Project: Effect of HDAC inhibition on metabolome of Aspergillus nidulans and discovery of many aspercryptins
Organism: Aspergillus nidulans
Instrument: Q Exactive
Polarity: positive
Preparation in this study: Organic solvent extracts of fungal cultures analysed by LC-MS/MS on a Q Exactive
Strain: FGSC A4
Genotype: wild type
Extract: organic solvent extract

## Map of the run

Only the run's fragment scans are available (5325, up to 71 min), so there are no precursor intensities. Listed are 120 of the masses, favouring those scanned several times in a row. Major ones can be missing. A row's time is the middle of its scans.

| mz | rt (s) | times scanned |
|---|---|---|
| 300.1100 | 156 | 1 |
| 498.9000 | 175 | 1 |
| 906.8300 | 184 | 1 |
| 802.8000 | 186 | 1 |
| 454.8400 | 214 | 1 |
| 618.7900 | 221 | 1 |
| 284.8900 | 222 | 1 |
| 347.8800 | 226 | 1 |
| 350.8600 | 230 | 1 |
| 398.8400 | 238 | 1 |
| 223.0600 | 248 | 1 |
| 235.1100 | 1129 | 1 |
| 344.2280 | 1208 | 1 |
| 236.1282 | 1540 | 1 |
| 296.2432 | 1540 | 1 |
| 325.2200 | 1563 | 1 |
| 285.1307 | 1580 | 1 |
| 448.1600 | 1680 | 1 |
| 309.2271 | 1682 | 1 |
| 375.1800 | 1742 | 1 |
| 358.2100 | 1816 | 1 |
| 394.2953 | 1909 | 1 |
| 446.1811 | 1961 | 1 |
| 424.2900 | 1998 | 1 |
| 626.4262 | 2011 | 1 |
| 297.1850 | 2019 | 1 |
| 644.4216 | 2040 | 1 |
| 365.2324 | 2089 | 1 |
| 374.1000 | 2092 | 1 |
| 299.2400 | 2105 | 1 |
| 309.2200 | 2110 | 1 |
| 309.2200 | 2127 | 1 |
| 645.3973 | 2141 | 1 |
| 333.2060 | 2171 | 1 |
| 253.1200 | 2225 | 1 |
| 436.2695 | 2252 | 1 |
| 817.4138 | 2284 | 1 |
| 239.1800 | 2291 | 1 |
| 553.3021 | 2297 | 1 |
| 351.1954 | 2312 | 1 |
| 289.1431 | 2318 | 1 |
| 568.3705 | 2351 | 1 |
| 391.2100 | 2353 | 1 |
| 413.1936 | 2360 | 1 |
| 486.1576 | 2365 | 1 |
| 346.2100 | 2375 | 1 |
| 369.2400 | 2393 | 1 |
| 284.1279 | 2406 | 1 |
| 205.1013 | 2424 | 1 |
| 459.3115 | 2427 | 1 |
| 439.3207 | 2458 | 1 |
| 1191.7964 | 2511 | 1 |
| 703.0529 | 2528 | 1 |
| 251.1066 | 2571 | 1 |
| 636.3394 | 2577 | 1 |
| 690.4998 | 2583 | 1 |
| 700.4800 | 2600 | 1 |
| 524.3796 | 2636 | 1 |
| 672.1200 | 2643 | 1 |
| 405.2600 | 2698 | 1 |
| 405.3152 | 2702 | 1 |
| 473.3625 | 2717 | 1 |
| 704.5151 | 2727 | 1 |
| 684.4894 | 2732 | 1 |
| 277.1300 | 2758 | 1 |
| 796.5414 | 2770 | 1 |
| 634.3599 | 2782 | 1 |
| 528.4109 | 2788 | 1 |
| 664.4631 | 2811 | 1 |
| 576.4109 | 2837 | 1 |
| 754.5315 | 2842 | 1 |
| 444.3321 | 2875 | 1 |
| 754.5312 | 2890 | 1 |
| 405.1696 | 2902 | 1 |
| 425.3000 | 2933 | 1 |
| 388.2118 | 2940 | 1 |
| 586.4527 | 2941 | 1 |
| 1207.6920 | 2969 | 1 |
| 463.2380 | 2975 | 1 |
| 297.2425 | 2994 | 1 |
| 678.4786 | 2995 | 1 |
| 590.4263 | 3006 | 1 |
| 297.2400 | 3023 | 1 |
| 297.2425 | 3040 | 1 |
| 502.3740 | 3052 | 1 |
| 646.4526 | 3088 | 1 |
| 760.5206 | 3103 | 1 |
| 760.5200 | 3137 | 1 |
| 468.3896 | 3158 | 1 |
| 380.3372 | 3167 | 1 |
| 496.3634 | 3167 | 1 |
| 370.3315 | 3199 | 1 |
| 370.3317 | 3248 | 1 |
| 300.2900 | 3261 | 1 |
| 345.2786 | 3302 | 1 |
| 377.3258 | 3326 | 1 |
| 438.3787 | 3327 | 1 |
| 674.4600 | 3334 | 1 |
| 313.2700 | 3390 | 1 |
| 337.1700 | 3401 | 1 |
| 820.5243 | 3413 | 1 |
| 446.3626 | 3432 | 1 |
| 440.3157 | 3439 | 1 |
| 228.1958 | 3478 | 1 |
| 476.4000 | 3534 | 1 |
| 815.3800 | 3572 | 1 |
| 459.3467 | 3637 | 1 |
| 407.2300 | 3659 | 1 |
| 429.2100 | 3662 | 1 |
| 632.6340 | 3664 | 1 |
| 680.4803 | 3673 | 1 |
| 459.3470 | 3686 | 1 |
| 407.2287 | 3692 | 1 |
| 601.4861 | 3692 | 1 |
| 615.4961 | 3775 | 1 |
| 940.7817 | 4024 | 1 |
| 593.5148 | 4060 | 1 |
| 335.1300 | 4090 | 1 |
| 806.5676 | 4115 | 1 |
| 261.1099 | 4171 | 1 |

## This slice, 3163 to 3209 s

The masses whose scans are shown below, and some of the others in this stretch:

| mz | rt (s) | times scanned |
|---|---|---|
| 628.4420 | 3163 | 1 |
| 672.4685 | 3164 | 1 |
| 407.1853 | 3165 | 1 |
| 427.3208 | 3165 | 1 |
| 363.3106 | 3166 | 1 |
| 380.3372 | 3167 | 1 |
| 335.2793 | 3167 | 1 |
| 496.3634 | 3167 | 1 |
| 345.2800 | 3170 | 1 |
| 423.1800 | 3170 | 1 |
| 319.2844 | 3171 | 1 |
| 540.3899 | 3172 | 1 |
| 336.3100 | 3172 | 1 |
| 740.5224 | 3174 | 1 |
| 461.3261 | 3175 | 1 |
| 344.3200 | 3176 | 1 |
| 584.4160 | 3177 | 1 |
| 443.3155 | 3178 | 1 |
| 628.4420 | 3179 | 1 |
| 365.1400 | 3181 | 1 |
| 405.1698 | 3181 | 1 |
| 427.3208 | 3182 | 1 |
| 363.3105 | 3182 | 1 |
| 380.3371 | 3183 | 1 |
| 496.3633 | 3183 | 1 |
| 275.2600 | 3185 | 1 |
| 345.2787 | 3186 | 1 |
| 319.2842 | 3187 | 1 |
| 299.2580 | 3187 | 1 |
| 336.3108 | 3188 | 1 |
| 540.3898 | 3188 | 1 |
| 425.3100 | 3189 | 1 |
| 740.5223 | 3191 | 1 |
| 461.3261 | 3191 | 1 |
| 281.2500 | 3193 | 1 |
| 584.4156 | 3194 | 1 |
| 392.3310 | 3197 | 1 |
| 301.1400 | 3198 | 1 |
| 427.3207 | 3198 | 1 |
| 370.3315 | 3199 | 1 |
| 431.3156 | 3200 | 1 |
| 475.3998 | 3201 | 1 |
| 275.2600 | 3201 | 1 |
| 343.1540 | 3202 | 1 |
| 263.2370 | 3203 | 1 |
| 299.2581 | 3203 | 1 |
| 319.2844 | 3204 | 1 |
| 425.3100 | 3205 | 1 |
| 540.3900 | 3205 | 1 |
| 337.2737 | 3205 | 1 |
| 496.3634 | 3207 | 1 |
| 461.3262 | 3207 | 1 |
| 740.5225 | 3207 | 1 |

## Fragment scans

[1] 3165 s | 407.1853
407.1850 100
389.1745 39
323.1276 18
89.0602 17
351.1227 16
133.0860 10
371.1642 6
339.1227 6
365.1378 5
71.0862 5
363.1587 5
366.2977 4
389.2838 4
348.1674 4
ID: Composition C25H27O5+; not identified further.
Peaks:
  71.0862 C5H11+
  323.1276 C20H19O4+
  339.1227 C20H19O5+
  351.1227 C21H19O5+
  363.1587 C23H23O4+
  371.1642 C25H23O3+
  389.1745 C25H25O4+
  407.1850 C25H27O5+ precursor

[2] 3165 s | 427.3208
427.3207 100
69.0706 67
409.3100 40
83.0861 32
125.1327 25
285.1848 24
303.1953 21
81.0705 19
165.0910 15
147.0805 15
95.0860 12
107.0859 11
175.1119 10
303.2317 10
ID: Composition C28H43O3+; not identified further. Class: Steroids and steroid derivatives.
Peaks:
  69.0706 C5H9+
  81.0705 C6H9+
  83.0861 C6H11+
  95.0860 C7H11+
  107.0859 C8H11+
  125.1327 C9H17+
  147.0805 C10H11O+
  165.0910 C10H13O2+
  175.1119 C12H15O+
  285.1848 C19H25O2+
  303.1953 C19H27O3+
  303.2317 C20H31O2+
  409.3100 C28H41O2+
  427.3207 C28H43O3+ precursor

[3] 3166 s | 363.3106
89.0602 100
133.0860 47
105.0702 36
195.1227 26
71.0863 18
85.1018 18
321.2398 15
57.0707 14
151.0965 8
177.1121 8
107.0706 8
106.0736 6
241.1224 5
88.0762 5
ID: C20H42O5, [M+H]+: 3,6,9,12-Tetraoxatetracosan-1-ol or an isomer (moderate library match). CCCCCCCCCCCCOCCOCCOCCOCCO The spectrum does not place double bonds or branches.
Peaks:
  57.0707 C4H9+
  71.0863 C5H11+
  85.1018 C6H13+
  107.0706 C4H11O3+
  151.0965 C6H15O4+
  195.1227 C8H19O5+

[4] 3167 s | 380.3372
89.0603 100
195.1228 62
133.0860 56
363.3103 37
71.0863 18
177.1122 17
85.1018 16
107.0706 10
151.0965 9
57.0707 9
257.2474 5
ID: Elutes with scan 3, and the two masses fit one molecule, C20H42O5, as [M+H]+ there and [M+NH4]+ here. Likely 3,6,9,12-Tetraoxatetracosan-1-ol, CCCCCCCCCCCCOCCOCCOCCOCCO or a close isomer (C20H42O5, [M+NH4]+). Class: Organooxygen compounds.
Peaks:
  57.0707 C4H9+
  71.0863 C5H11+
  85.1018 C6H13+
  107.0706 C4H11O3+
  151.0965 C6H15O4+
  195.1228 C8H19O5+
  363.3103 C20H43O5+

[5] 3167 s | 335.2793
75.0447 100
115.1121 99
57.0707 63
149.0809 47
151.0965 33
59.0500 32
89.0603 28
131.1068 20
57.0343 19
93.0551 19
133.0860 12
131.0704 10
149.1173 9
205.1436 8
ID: C18H39O5+; most likely C18H38O5 as [M+H]+. No structure assigned.
Peaks:
  57.0343 C3H5O+
  57.0707 C4H9+
  59.0500 C3H7O+
  75.0447 C3H7O2+
  93.0551 C3H9O3+
  115.1121 C7H15O+
  131.0704 C6H11O3+
  131.1068 C7H15O2+
  149.0809 C6H13O4+
  149.1173 C7H17O3+
  151.0965 C6H15O4+
  205.1436 C10H21O4+

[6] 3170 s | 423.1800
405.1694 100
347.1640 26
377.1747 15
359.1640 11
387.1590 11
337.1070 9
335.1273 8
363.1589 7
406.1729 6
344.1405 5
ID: C25H27O6+; most likely C25H26O6 as [M+H]+. No structure assigned.
Peaks:
  337.1070 C20H17O5+
  347.1640 C23H23O3+
  359.1640 C24H23O3+
  363.1589 C23H23O4+
  377.1747 C24H25O4+
  387.1590 C25H23O4+
  405.1694 C25H25O5+

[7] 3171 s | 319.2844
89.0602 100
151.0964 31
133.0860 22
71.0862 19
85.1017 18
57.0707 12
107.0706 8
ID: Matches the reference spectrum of Triethylene Glycol Monododecyl Ether. Formula C18H38O4, ion [M+H]+, structure CCCCCCCCCCCCOCCOCCOCCO. Branching and double-bond position are not determined by this spectrum.
Peaks:
  57.0707 C4H9+
  71.0862 C5H11+
  85.1017 C6H13+
  107.0706 C4H11O3+
  151.0964 C6H15O4+

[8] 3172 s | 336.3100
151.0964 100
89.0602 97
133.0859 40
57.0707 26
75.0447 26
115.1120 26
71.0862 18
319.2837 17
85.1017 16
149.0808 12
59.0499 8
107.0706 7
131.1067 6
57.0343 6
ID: Appears at about the same time as scan 7, and together they fit one molecule, C18H38O4, as [M+H]+ there and [M+NH4]+ here. [M+NH4]+ of C18H38O4; a weak lead is Triethylene Glycol Monododecyl Ether, CCCCCCCCCCCCOCCOCCOCCO or something close to it. Class: Organooxygen compounds.
Peaks:
  57.0343 C3H5O+
  57.0707 C4H9+
  59.0499 C3H7O+
  71.0862 C5H11+
  75.0447 C3H7O2+
  85.1017 C6H13+
  107.0706 C4H11O3+
  115.1120 C7H15O+
  131.1067 C7H15O2+
  149.0808 C6H13O4+
  151.0964 C6H15O4+

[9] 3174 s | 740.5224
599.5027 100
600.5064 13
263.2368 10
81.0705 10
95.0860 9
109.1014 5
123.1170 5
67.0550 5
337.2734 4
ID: Lipid: PE 36:4 (C41H74NO8P, [M+H]+). Only the total of carbons and double bonds is known.
Peaks:
  67.0550 C5H7+
  81.0705 C6H9+
  95.0860 C7H11+
  109.1014 C8H13+
  123.1170 C9H15+
  263.2368 C18H31O+
  337.2734 C21H37O3+

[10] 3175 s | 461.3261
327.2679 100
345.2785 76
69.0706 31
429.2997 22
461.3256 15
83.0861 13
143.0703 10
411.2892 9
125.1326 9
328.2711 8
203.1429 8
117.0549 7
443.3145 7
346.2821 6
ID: Composition C28H45O5+; not identified further.
Peaks:
  69.0706 C5H9+
  83.0861 C6H11+
  117.0549 C5H9O3+
  125.1326 C9H17+
  143.0703 C7H11O3+
  203.1429 C14H19O+
  327.2679 C23H35O+
  345.2785 C23H37O2+
  411.2892 C27H39O3+
  429.2997 C27H41O4+
  461.3256 C28H45O5+ precursor

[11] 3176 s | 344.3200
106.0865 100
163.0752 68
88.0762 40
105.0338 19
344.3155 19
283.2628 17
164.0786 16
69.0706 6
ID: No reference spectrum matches. No formula scored well. Low-mass fragments fit 106.0865 C4H12NO2+, 88.0762 C4H10NO+, 69.0706 C5H9+.

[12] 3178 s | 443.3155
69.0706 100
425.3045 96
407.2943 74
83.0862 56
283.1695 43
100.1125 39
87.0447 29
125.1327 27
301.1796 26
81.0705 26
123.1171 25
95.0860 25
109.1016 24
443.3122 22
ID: C28H43O4+; most likely C28H42O4 as [M+H]+. No structure assigned.
Peaks:
  69.0706 C5H9+
  81.0705 C6H9+
  83.0862 C6H11+
  87.0447 C4H7O2+
  95.0860 C7H11+
  109.1016 C8H13+
  123.1171 C9H15+
  125.1327 C9H17+
  283.1695 C19H23O2+
  301.1796 C19H25O3+
  407.2943 C28H39O2+
  443.3122 C28H43O4+ precursor

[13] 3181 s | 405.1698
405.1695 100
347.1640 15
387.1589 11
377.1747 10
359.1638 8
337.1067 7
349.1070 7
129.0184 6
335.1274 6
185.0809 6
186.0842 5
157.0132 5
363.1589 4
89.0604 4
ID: C25H25O5+; most likely C25H24O5 as [M+H]+. No structure assigned.
Peaks:
  129.0184 C5H5O4+
  157.0132 C6H5O5+
  185.0809 C9H13O4+
  347.1640 C23H23O3+
  349.1070 C21H17O5+
  363.1589 C23H23O4+
  377.1747 C24H25O4+
  387.1589 C25H23O4+
  405.1695 C25H25O5+ precursor

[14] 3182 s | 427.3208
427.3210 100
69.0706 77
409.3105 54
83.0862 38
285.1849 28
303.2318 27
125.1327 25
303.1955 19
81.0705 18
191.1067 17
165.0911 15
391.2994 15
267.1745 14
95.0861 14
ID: Composition C28H43O3+; not identified further. Class: Steroids and steroid derivatives.
Peaks:
  69.0706 C5H9+
  81.0705 C6H9+
  83.0862 C6H11+
  95.0861 C7H11+
  125.1327 C9H17+
  165.0911 C10H13O2+
  191.1067 C12H15O2+
  267.1745 C19H23O+
  285.1849 C19H25O2+
  303.1955 C19H27O3+
  303.2318 C20H31O2+
  391.2994 C28H39O+
  409.3105 C28H41O2+
  427.3210 C28H43O3+ precursor

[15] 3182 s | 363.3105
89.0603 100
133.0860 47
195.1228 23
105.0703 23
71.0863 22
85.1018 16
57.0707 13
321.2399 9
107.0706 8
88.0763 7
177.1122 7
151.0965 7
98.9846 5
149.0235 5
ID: [M+H]+ of C20H42O5. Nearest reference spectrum 3,6,9,12-Tetraoxatetracosan-1-ol, CCCCCCCCCCCCOCCOCCOCCOCCO; the fit is partial, so an isomer is as likely. Chain isomers are possible.
Peaks:
  57.0707 C4H9+
  71.0863 C5H11+
  85.1018 C6H13+
  107.0706 C4H11O3+
  151.0965 C6H15O4+
  195.1228 C8H19O5+

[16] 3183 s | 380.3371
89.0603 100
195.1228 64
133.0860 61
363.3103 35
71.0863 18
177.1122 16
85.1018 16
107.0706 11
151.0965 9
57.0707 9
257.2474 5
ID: Elutes with scan 15, and together they fit one molecule, C20H42O5, as [M+H]+ there and [M+NH4]+ here. Likely 3,6,9,12-Tetraoxatetracosan-1-ol, CCCCCCCCCCCCOCCOCCOCCOCCO or a close isomer (C20H42O5, [M+NH4]+). Class: Organooxygen compounds.
Peaks:
  57.0707 C4H9+
  71.0863 C5H11+
  85.1018 C6H13+
  107.0706 C4H11O3+
  151.0965 C6H15O4+
  195.1228 C8H19O5+
  363.3103 C20H43O5+

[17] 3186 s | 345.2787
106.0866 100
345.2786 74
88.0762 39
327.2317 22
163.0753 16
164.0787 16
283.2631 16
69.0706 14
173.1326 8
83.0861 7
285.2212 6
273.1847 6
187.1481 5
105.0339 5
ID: Best ion formula, uncertain: C23H37O2+. Some main peaks are unassigned, so the spectrum may be mixed.

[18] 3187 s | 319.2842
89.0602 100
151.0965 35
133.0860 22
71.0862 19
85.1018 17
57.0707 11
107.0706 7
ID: C18H38O4, seen as [M+H]+. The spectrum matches Triethylene Glycol Monododecyl Ether, OCCOCCOCCOCCCCCCCCCCCC (MSI level 2). The spectrum does not place double bonds or branches.
Peaks:
  57.0707 C4H9+
  71.0862 C5H11+
  85.1018 C6H13+
  107.0706 C4H11O3+
  151.0965 C6H15O4+

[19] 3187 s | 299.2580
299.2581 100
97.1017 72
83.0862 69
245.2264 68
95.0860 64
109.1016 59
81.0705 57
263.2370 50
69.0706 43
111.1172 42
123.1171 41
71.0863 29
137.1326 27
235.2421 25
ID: Composition C18H35O3+; not identified further.
Peaks:
  69.0706 C5H9+
  71.0863 C5H11+
  81.0705 C6H9+
  83.0862 C6H11+
  95.0860 C7H11+
  97.1017 C7H13+
  109.1016 C8H13+
  111.1172 C8H15+
  123.1171 C9H15+
  137.1326 C10H17+
  235.2421 C17H31+
  245.2264 C18H29+
  263.2370 C18H31O+
  299.2581 C18H35O3+ precursor

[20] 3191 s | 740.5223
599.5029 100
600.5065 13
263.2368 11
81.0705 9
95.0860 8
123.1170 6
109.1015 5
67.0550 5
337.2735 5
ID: phosphatidylethanolamine; PE 36:4; C41H74NO8P; [M+H]+.
Peaks:
  67.0550 C5H7+
  81.0705 C6H9+
  95.0860 C7H11+
  109.1015 C8H13+
  123.1170 C9H15+
  263.2368 C18H31O+
  337.2735 C21H37O3+
  599.5029 C39H67O4+

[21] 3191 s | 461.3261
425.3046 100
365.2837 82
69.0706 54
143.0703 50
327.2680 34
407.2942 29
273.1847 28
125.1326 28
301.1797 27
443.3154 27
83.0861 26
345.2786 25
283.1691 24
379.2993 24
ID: Composition C28H45O5+; not identified further.
Peaks:
  69.0706 C5H9+
  83.0861 C6H11+
  125.1326 C9H17+
  143.0703 C7H11O3+
  273.1847 C18H25O2+
  301.1797 C19H25O3+
  327.2680 C23H35O+
  345.2786 C23H37O2+
  365.2837 C26H37O+
  379.2993 C27H39O+
  407.2942 C28H39O2+
  425.3046 C28H41O3+
  443.3154 C28H43O4+

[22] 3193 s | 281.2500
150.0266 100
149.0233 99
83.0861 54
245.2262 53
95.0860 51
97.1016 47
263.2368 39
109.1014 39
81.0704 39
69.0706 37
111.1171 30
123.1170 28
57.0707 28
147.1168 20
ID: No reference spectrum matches. No formula scored well. Low-mass fragments fit 83.0861 C6H11+, 81.0704 C6H9+, 69.0706 C5H9+.

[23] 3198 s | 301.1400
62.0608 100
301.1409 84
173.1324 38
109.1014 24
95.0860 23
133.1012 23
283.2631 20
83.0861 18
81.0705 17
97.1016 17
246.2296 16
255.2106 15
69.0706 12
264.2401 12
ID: Best ion formula, uncertain: C16H22NaO4+. The call may need more than this one scan.
Peaks:
  69.0706 C5H9+
  81.0705 C6H9+
  83.0861 C6H11+
  95.0860 C7H11+
  97.1016 C7H13+
  109.1014 C8H13+
  133.1012 C10H13+
  173.1324 C13H17+
  301.1409 C16H22NaO4+ precursor

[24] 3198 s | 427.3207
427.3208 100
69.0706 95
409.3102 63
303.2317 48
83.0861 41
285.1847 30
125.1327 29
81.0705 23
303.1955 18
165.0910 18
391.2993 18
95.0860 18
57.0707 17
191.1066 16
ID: Composition C28H43O3+; not identified further. Class: Steroids and steroid derivatives.
Peaks:
  57.0707 C4H9+
  69.0706 C5H9+
  81.0705 C6H9+
  83.0861 C6H11+
  95.0860 C7H11+
  125.1327 C9H17+
  165.0910 C10H13O2+
  191.1066 C12H15O2+
  285.1847 C19H25O2+
  303.1955 C19H27O3+
  303.2317 C20H31O2+
  391.2993 C28H39O+
  409.3102 C28H41O2+
  427.3208 C28H43O3+ precursor

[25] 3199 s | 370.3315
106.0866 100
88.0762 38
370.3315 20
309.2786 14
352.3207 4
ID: [M+H]+ of C22H43NO3. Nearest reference: FA 18:1 amide of diethanolamine; the fit is partial. Class: N-acyl amide.
Peaks:
  88.0762 C4H10NO+
  106.0866 C4H12NO2+
  309.2786 C20H37O2+
  352.3207 C22H42NO2+
  370.3315 C22H44NO3+ precursor

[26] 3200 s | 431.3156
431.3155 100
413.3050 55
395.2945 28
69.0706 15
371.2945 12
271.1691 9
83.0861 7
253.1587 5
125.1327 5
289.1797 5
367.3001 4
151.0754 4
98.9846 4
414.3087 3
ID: Best ion formula, uncertain: C27H43O4+.
Peaks:
  69.0706 C5H9+
  83.0861 C6H11+
  125.1327 C9H17+
  151.0754 C9H11O2+
  271.1691 C18H23O2+
  289.1797 C18H25O3+
  367.3001 C26H39O+
  371.2945 C25H39O2+
  395.2945 C27H39O2+
  413.3050 C27H41O3+
  431.3155 C27H43O4+ precursor

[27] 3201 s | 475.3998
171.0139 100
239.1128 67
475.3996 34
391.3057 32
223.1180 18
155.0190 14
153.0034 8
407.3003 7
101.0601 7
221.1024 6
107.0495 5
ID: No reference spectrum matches. No formula scored well. Low-mass fragments fit 107.0495 C7H7O+, 101.0601 C5H9O2+.

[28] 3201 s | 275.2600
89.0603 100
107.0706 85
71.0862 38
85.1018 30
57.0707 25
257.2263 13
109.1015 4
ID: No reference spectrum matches. No formula scored well. Low-mass fragments fit 107.0706 C4H11O3+, 89.0603 C4H9O2+, 85.1018 C6H13+, 71.0862 C5H11+.

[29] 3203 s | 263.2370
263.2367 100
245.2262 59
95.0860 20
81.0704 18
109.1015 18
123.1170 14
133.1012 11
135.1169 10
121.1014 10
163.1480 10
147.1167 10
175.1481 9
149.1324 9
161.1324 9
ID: Composition C18H31O+; not identified further. Class: Fatty Acyls.
Peaks:
  81.0704 C6H9+
  95.0860 C7H11+
  109.1015 C8H13+
  121.1014 C9H13+
  123.1170 C9H15+
  133.1012 C10H13+
  135.1169 C10H15+
  147.1167 C11H15+
  149.1324 C11H17+
  161.1324 C12H17+
  163.1480 C12H19+
  175.1481 C13H19+
  245.2262 C18H29+
  263.2367 C18H31O+ precursor

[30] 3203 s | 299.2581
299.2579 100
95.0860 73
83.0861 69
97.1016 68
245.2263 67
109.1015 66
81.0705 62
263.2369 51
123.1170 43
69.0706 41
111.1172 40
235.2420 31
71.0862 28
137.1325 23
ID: Composition C18H35O3+; not identified further.
Peaks:
  69.0706 C5H9+
  71.0862 C5H11+
  81.0705 C6H9+
  83.0861 C6H11+
  95.0860 C7H11+
  97.1016 C7H13+
  109.1015 C8H13+
  111.1172 C8H15+
  123.1170 C9H15+
  137.1325 C10H17+
  235.2420 C17H31+
  245.2263 C18H29+
  263.2369 C18H31O+
  299.2579 C18H35O3+ precursor

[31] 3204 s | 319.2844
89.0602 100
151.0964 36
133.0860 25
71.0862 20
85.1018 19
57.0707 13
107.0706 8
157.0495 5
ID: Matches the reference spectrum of Triethylene Glycol Monododecyl Ether. Formula C18H38O4, ion [M+H]+, structure C(O)COCCOCCOCCCCCCCCCCCC. The spectrum does not place double bonds or branches.
Peaks:
  57.0707 C4H9+
  71.0862 C5H11+
  85.1018 C6H13+
  107.0706 C4H11O3+
  151.0964 C6H15O4+

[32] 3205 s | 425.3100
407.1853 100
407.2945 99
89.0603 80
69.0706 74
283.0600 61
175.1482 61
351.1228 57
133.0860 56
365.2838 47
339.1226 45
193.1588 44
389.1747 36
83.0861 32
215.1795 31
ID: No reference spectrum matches. No formula scored well. Low-mass fragments fit 133.0860 C6H13O3+, 89.0603 C4H9O2+, 83.0861 C6H11+, 69.0706 C5H9+.

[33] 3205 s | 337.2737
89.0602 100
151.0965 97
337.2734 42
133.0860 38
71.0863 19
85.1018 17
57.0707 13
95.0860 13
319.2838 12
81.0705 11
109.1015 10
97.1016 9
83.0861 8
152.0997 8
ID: C21H37O3+; most likely C21H36O3 as [M+H]+. No structure assigned.
Peaks:
  57.0707 C4H9+
  71.0863 C5H11+
  81.0705 C6H9+
  83.0861 C6H11+
  85.1018 C6H13+
  95.0860 C7H11+
  97.1016 C7H13+
  109.1015 C8H13+
  337.2734 C21H37O3+ precursor

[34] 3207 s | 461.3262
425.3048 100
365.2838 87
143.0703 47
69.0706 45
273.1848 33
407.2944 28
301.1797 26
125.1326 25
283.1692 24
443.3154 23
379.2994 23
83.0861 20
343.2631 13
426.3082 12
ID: Composition C28H45O5+; not identified further.
Peaks:
  69.0706 C5H9+
  83.0861 C6H11+
  125.1326 C9H17+
  143.0703 C7H11O3+
  273.1848 C18H25O2+
  301.1797 C19H25O3+
  343.2631 C23H35O2+
  365.2838 C26H37O+
  379.2994 C27H39O+
  407.2944 C28H39O2+
  425.3048 C28H41O3+
  443.3154 C28H43O4+

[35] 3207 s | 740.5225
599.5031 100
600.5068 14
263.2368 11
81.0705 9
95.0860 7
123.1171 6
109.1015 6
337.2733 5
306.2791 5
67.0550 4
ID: PE 36:4, C41H74NO8P, [M+H]+; phosphatidylethanolamine by its class-specific fragments. Sum composition; the individual chains are not resolved.
Peaks:
  67.0550 C5H7+
  81.0705 C6H9+
  95.0860 C7H11+
  109.1015 C8H13+
  123.1171 C9H15+
  263.2368 C18H31O+
  306.2791 C20H36NO+
  599.5031 C39H67O4+

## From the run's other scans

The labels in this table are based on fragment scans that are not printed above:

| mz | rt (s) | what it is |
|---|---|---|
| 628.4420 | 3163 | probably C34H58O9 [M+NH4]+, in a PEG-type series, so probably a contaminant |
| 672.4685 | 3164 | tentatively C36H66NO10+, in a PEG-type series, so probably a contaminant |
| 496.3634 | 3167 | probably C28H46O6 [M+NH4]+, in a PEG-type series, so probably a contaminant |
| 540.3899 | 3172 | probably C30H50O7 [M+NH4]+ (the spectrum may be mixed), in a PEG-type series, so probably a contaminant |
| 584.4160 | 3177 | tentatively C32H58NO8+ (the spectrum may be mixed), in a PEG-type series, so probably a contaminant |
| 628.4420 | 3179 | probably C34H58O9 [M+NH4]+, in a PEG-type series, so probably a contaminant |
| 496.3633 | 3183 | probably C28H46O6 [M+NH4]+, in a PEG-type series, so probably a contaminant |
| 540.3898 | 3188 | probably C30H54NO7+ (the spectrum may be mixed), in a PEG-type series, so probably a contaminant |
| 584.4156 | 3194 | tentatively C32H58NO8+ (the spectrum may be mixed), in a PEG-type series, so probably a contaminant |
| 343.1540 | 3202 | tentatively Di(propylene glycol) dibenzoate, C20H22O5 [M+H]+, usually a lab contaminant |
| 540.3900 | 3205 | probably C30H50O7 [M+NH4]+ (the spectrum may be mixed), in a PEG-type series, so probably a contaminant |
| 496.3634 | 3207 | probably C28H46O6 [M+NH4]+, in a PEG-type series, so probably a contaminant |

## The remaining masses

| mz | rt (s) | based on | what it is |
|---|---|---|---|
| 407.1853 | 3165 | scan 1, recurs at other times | C25H27O5+ (perhaps background, or a peak's tail) |
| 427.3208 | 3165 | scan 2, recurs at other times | C28H43O3+ (perhaps background, or a peak's tail) |
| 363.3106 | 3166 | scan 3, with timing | probably [M+H]+ of the molecule that gives 380.3372 (likely 3,6,9,12-Tetraoxatetracosan-1-ol or an isomer), usually a lab contaminant |
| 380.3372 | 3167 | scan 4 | likely 3,6,9,12-Tetraoxatetracosan-1-ol or an isomer, C20H42O5 [M+NH4]+, usually a lab contaminant |
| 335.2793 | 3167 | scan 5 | probably C18H38O5 [M+H]+ |
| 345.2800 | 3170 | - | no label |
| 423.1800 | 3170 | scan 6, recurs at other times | probably C25H26O6 [M+H]+ (perhaps background, or a peak's tail) |
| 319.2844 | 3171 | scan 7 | putatively Triethylene Glycol Monododecyl Ether or an isomer, C18H38O4 [M+H]+, usually a lab contaminant |
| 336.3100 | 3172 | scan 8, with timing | probably [M+NH4]+ of the molecule that gives 319.2844 (putatively Triethylene Glycol Monododecyl Ether or an isomer), usually a lab contaminant |
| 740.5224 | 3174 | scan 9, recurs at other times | PE 36:4, C41H74NO8P [M+H]+ (perhaps background, or a peak's tail) |
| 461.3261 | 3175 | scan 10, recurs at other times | C28H45O5+ (perhaps background, or a peak's tail) |
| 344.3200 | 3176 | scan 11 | no label |
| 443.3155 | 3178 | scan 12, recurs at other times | probably C28H42O4 [M+H]+ (perhaps background, or a peak's tail) |
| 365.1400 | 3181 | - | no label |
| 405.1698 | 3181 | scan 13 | probably C25H24O5 [M+H]+ |
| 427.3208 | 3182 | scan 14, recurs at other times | C28H43O3+ (perhaps background, or a peak's tail) |
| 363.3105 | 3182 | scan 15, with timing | probably [M+H]+ of the molecule that gives 380.3371 (likely 3,6,9,12-Tetraoxatetracosan-1-ol or an isomer), usually a lab contaminant |
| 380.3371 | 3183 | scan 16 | likely 3,6,9,12-Tetraoxatetracosan-1-ol or an isomer, C20H42O5 [M+NH4]+, usually a lab contaminant |
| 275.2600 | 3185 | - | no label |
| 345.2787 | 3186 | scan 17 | tentatively C23H37O2+ (the spectrum may be mixed) |
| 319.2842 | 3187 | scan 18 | putatively Triethylene Glycol Monododecyl Ether or an isomer, C18H38O4 [M+H]+, usually a lab contaminant |
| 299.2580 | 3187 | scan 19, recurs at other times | C18H35O3+ (perhaps background, or a peak's tail) |
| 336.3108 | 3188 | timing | probably [M+NH4]+ of the molecule that gives 319.2842 (putatively Triethylene Glycol Monododecyl Ether or an isomer), usually a lab contaminant |
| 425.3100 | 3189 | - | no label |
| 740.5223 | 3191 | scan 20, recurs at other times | PE 36:4, C41H74NO8P [M+H]+ (perhaps background, or a peak's tail) |
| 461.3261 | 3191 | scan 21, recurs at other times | C28H45O5+ (perhaps background, or a peak's tail) |
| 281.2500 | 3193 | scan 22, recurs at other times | no label (perhaps background, or a peak's tail) |
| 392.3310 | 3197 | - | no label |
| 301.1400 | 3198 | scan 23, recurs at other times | tentatively C16H22NaO4+ (perhaps background, or a peak's tail) |
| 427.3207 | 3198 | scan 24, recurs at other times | C28H43O3+ (perhaps background, or a peak's tail) |
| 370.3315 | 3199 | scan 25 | tentatively FA 18:1 amide of diethanolamine or an isomer, C22H43NO3 [M+H]+, usually a lab contaminant |
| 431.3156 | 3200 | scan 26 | tentatively C27H43O4+ |
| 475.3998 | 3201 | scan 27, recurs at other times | no label (perhaps background, or a peak's tail) |
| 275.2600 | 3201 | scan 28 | no label |
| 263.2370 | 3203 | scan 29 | C18H31O+ |
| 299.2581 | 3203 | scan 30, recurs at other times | C18H35O3+ (perhaps background, or a peak's tail) |
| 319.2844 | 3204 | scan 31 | putatively Triethylene Glycol Monododecyl Ether or an isomer, C18H38O4 [M+H]+, usually a lab contaminant |
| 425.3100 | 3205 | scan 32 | no label |
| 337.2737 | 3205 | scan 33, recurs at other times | probably C21H36O3 [M+H]+ (perhaps background, or a peak's tail) |
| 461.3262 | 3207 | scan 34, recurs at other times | C28H45O5+ (perhaps background, or a peak's tail) |
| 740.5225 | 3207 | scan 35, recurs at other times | PE 36:4, C41H74NO8P [M+H]+ (perhaps background, or a peak's tail) |

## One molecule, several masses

- At 3167 s, 2 masses probably come from one molecule, likely 3,6,9,12-Tetraoxatetracosan-1-ol or an isomer (C20H42O5), usually a lab contaminant: 380.3372 [M+NH4]+ and 363.3106 [M+H]+.
- At 3171 s, 2 masses probably come from one molecule, putatively Triethylene Glycol Monododecyl Ether or an isomer (C18H38O4), usually a lab contaminant: 319.2844 [M+H]+ and 336.3100 [M+NH4]+.
- At 3183 s, 2 masses probably come from one molecule, likely 3,6,9,12-Tetraoxatetracosan-1-ol or an isomer (C20H42O5), usually a lab contaminant: 380.3371 [M+NH4]+ and 363.3105 [M+H]+.
- At 3187 s, 2 masses probably come from one molecule, putatively Triethylene Glycol Monododecyl Ether or an isomer (C18H38O4), usually a lab contaminant: 319.2842 [M+H]+ and 336.3108 [M+NH4]+.